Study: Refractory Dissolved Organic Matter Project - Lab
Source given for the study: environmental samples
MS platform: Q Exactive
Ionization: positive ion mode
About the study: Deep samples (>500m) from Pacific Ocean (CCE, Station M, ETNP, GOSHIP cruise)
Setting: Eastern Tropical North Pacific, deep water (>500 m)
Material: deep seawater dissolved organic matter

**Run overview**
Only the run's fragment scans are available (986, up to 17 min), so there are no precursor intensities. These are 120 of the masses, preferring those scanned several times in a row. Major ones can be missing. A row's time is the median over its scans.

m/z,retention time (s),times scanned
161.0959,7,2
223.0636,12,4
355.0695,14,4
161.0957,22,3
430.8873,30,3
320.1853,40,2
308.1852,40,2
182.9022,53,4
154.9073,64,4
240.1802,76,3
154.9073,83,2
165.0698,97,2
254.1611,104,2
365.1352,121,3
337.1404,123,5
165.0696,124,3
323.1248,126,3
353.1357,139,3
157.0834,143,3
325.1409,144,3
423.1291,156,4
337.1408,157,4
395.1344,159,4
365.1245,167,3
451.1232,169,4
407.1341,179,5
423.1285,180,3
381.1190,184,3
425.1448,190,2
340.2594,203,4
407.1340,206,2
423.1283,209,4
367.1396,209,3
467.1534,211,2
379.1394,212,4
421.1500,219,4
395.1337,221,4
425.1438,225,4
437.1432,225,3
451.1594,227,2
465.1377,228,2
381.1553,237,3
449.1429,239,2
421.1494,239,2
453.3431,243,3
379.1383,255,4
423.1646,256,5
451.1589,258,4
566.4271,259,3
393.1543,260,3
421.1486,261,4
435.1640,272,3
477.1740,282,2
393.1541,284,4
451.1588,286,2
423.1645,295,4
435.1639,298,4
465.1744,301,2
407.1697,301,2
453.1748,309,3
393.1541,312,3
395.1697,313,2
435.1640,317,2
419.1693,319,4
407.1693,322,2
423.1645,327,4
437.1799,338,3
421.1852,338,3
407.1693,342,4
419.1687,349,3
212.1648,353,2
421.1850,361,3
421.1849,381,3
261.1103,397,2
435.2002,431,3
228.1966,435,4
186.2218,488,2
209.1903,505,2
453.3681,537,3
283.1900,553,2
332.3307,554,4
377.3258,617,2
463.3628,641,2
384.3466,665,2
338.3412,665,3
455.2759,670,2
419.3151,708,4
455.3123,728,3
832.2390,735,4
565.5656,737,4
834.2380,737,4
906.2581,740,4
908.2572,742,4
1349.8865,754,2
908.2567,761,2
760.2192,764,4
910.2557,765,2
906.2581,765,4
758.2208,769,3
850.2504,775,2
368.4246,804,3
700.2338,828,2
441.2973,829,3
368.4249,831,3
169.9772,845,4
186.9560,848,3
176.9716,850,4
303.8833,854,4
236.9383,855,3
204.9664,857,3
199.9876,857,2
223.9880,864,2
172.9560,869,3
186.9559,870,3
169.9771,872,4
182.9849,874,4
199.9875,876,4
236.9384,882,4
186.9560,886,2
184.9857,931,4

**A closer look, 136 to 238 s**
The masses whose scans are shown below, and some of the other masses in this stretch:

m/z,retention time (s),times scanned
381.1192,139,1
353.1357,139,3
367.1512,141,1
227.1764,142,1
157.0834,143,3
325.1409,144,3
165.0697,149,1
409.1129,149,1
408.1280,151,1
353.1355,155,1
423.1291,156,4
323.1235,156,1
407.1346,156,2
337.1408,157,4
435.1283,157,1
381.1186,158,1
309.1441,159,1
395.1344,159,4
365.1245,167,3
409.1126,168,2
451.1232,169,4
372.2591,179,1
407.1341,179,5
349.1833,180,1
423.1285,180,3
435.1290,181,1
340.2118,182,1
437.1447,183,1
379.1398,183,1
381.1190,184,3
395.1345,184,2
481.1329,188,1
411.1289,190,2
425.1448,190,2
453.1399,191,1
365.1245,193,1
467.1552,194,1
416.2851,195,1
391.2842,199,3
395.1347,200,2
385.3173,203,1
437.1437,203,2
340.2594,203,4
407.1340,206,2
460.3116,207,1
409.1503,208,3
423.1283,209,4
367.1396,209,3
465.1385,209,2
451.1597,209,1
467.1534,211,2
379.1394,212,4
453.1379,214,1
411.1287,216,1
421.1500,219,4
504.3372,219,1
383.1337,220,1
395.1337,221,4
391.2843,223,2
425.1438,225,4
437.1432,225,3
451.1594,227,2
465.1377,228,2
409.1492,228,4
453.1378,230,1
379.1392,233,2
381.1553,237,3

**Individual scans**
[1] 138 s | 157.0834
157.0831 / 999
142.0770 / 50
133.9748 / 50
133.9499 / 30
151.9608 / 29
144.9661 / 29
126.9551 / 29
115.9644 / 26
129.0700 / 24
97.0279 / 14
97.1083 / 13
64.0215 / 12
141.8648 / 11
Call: Small ions: 97.0279 C5H5O2+.

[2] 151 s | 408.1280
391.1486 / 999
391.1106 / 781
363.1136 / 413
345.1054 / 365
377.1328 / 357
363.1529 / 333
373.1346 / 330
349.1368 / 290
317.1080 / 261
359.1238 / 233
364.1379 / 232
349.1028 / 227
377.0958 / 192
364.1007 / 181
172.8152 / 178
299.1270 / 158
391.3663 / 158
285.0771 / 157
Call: Neutral losses: CO2 to 364.1379.

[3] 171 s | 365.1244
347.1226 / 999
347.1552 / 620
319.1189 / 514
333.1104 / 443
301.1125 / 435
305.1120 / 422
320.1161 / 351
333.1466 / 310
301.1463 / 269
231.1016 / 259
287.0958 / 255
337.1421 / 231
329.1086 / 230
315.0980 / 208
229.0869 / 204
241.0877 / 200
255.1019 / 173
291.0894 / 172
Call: Neutral losses: CH2O2 to 319.1189.

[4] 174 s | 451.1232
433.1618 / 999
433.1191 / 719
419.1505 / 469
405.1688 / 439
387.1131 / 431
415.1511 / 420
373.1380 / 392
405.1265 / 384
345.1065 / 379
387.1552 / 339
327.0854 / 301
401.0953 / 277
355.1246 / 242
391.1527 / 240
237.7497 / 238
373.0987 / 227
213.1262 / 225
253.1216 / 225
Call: Not annotated.

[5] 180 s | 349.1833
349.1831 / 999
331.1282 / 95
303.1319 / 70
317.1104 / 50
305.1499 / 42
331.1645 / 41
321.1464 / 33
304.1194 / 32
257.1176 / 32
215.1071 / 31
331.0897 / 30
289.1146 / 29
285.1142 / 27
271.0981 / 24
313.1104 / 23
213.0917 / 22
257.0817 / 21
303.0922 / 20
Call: Best ion formula, uncertain: C14H30NaO8+. Another ion of the same compound would help confirm this.

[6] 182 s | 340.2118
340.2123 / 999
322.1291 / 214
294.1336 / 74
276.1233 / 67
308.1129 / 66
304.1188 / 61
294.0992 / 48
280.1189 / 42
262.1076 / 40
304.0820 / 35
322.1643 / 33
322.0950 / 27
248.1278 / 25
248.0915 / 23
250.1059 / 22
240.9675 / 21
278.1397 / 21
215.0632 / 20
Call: Likely calcium adduct ion: CaC12H34N3O5+.

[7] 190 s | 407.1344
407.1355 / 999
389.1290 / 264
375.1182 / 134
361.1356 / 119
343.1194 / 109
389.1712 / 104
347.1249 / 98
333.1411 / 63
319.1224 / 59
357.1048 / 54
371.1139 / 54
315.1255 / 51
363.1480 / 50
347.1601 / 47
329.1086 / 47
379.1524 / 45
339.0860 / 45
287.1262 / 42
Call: Neutral losses: 2 H2O to 371.1139.

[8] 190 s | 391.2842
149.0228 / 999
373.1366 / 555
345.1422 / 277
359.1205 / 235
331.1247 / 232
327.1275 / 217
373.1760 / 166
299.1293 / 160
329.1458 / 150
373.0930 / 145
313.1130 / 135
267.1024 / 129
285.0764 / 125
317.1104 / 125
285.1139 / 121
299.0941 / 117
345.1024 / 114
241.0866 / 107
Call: Best ion formula, uncertain: C24H39O4+.

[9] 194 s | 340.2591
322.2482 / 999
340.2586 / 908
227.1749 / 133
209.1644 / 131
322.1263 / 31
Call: [M+H]+ of C18H33N3O3, probably O=C1CCCCCNC(=O)CCCCCNC(=O)CCCCCN1. Class: Lactams.
Annotated peaks: 209.1644 C12H21N2O+; 227.1749 C12H23N2O2+; 322.2482 C18H32N3O2+; 340.2586 precursor
Possible structures for C18H33N3O3 [M+H]+ (probability): O=C1CCCCCNC(=O)CCCCCNC(=O)CCCCCN1 0.75; something else 0.25

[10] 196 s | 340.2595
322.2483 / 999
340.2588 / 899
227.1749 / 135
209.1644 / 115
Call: [M+H]+ of C18H33N3O3, probably O=C1CCCCCNC(=O)CCCCCNC(=O)CCCCCN1. Class: Lactams.
Annotated peaks: 209.1644 C12H21N2O+; 227.1749 C12H23N2O2+; 322.2483 C18H32N3O2+; 340.2588 precursor
Possible structures for C18H33N3O3 [M+H]+ (probability): O=C1CCCCCNC(=O)CCCCCNC(=O)CCCCCN1 0.75; something else 0.25

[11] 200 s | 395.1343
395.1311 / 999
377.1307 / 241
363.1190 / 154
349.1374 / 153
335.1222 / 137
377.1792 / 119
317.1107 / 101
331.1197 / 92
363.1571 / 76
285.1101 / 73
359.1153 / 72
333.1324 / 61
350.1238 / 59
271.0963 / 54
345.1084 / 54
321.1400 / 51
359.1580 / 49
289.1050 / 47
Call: Best ion formula, uncertain: C19H23O9+. This scan alone may not settle the call.

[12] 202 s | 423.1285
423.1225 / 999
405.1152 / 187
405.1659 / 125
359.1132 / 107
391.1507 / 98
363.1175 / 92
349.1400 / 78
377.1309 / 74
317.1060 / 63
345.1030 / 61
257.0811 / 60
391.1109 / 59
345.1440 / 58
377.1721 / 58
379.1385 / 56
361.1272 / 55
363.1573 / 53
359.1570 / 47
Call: Neutral losses: CO2 to 379.1385, CH2O2 + H2O to 359.1132.

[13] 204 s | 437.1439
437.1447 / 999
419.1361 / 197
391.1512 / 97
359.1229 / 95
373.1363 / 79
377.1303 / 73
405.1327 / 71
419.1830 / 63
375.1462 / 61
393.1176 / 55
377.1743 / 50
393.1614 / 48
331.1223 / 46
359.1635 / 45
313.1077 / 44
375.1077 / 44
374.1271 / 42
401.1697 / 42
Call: Best ion formula, uncertain: C21H25O10+. This scan alone may not settle the call.

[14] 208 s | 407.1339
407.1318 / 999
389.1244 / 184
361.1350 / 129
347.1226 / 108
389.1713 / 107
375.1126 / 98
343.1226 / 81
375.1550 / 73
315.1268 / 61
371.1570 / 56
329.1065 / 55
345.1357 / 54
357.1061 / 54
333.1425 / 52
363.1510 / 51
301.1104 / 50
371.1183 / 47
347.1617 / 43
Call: Best ion formula, uncertain: C20H23O9+. This scan alone may not settle the call.

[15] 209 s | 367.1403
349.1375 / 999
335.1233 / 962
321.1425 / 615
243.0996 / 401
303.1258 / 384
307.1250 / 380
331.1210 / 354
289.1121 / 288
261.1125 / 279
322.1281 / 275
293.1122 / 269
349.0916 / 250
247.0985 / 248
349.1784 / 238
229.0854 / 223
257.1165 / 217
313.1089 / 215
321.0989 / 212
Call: Neutral losses: C2H6O to 321.0989, 3 H2O to 313.1089.

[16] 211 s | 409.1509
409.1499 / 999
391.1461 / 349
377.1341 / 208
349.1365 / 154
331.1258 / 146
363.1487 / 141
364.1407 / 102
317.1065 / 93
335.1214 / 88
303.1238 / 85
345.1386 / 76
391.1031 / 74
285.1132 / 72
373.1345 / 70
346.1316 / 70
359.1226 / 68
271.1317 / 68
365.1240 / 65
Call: No confident match or formula.

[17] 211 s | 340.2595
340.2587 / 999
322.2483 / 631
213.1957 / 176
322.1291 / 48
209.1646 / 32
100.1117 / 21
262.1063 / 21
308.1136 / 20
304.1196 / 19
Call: C18H34N3O3+; most likely C18H33N3O3 as [M+H]+. No structure assigned.
Annotated peaks: 209.1646 C12H21N2O+; 213.1957 C12H25N2O+; 322.2483 C18H32N3O2+; 340.2587 precursor
Possible structures for C18H33N3O3 [M+H]+ (probability): O=C1CCCCCNC(=O)CCCCC(=O)NCCCCCCN1 (in silico) 0.17; O=C1CCCCCNC(=O)CCCCCNC(=O)CCCCCN1 0.12; something else 0.71

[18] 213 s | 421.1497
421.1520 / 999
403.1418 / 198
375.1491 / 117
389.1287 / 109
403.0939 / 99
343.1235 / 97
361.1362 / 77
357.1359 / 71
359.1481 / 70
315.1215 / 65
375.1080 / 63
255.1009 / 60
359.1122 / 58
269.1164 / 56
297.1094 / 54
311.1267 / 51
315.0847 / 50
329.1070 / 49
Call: Neutral losses: C2H6O to 375.1080.

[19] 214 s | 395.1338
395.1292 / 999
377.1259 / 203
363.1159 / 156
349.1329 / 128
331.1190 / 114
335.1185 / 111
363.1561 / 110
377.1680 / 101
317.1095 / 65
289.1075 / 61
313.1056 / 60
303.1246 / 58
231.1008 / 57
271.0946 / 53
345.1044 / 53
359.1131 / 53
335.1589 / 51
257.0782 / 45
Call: Neutral losses: 2 H2O to 359.1131.

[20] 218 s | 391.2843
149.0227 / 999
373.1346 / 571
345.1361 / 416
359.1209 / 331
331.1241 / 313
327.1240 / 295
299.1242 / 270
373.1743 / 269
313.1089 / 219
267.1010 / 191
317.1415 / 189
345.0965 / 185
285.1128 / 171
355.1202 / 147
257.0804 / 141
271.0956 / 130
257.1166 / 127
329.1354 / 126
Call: Best ion formula, uncertain: C24H39O4+.

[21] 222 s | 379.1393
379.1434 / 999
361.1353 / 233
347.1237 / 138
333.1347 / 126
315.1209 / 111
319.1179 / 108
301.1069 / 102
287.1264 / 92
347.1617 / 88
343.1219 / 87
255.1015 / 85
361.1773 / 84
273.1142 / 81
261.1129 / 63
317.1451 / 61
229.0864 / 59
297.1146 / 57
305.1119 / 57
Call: Neutral losses: C2H4O2 to 319.1179.

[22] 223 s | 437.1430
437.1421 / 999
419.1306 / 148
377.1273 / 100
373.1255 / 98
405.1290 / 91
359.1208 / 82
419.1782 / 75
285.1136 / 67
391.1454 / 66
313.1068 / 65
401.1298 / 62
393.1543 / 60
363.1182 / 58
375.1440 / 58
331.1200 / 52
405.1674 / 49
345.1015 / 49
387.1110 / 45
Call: Best ion formula, uncertain: C21H25O10+. This scan alone may not settle the call.

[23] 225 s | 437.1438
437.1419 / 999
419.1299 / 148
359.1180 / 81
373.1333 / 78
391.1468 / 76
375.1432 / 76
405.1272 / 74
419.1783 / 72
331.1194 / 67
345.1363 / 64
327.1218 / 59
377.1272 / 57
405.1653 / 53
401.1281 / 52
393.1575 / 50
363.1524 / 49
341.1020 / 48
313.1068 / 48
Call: Best ion formula, uncertain: C21H25O10+.

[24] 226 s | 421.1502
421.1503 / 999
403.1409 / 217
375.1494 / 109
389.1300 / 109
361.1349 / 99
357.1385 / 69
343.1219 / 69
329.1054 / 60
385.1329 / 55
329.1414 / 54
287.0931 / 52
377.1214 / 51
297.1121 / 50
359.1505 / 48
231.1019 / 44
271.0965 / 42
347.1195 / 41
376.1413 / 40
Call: Best ion formula, uncertain: C22H21N4O5+. This scan alone may not settle the call.

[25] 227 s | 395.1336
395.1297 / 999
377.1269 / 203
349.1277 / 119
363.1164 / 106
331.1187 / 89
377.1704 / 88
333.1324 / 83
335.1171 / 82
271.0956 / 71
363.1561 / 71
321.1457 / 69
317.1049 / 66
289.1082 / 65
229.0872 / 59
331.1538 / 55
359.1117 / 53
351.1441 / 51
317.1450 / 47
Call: Neutral losses: 2 H2O to 359.1117, CO2 to 351.1441, CH2O2 to 349.1277.

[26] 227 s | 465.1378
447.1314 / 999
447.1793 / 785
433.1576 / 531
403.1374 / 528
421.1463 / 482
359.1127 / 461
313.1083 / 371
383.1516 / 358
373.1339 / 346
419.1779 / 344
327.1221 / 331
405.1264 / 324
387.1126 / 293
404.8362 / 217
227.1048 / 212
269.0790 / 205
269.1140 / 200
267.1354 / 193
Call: Neutral losses: CO2 to 421.1463.

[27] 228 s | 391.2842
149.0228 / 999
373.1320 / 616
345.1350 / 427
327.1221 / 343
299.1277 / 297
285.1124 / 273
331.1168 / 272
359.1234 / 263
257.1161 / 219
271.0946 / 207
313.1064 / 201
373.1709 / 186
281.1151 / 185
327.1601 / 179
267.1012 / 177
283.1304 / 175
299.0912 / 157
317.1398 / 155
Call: Best ion formula, uncertain: C24H39O4+.

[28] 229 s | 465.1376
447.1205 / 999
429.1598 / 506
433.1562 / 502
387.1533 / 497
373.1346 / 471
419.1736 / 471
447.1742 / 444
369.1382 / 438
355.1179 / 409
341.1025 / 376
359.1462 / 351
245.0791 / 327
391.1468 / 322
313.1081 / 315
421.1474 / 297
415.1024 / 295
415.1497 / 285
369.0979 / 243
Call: Neutral losses: HCl to 429.1598, CO2 to 421.1474.

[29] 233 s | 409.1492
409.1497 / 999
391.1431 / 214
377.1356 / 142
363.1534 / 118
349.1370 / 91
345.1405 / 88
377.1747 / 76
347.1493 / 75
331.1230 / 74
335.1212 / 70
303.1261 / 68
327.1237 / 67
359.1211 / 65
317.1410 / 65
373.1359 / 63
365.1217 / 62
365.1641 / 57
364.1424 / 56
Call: Best ion formula, uncertain: C20H25O9+.

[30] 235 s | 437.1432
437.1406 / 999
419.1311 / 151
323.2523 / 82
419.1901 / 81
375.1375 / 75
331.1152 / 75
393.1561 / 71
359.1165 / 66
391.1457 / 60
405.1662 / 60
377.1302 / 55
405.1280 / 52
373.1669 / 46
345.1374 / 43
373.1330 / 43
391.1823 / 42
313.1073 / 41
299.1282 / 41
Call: Best ion formula, uncertain: C21H25O10+.

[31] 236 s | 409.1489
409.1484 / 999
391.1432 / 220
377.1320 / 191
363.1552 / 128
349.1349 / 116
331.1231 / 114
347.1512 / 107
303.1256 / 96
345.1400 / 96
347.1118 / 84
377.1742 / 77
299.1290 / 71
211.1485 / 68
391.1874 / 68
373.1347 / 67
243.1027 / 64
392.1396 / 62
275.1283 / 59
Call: Composition C20H25O9+; not identified further. This scan alone may not settle the call.

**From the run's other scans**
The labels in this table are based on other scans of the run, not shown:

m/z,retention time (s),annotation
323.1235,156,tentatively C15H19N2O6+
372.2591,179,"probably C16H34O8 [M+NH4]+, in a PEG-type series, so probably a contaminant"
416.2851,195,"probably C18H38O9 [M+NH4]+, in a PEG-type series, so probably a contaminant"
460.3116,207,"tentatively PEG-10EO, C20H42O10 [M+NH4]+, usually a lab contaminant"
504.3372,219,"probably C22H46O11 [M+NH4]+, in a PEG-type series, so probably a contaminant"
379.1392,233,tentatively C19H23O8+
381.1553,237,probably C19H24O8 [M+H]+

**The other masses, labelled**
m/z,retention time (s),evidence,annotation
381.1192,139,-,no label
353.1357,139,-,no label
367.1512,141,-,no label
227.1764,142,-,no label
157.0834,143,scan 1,no label
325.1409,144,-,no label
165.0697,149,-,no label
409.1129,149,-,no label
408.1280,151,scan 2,no label
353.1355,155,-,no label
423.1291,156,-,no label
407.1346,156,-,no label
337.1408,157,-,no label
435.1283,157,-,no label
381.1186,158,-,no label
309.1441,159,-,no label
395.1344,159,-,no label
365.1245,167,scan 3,no label
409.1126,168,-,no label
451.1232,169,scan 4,no label
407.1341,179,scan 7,no label
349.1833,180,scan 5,tentatively C14H30NaO8+
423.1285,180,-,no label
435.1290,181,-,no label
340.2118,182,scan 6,probably a calcium adduct ion
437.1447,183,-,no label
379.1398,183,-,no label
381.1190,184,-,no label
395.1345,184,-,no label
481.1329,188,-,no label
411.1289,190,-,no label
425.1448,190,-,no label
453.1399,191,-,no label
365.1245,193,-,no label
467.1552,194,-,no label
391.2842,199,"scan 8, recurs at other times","tentatively C24H39O4+ (perhaps background, or a peak's tail)"
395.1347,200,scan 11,tentatively C19H23O9+
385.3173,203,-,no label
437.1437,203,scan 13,tentatively C21H25O10+
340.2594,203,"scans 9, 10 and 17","likely O=C1CCCCCNC(=O)CCCCCNC(=O)CCCCCN1, C18H33N3O3 [M+H]+, usually a lab contaminant"
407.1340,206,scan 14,tentatively C20H23O9+
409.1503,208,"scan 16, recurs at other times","no label (perhaps background, or a peak's tail)"
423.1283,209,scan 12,no label
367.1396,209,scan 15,no label
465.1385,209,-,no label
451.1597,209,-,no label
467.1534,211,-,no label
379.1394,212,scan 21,no label
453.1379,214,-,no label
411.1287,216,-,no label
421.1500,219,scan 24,tentatively C22H21N4O5+
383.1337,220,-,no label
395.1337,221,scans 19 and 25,no label
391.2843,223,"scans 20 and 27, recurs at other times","tentatively C24H39O4+ (perhaps background, or a peak's tail)"
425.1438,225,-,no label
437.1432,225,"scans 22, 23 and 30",tentatively C21H25O10+
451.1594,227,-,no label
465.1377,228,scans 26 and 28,no label
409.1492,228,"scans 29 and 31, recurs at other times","tentatively C20H25O9+ (perhaps background, or a peak's tail)"
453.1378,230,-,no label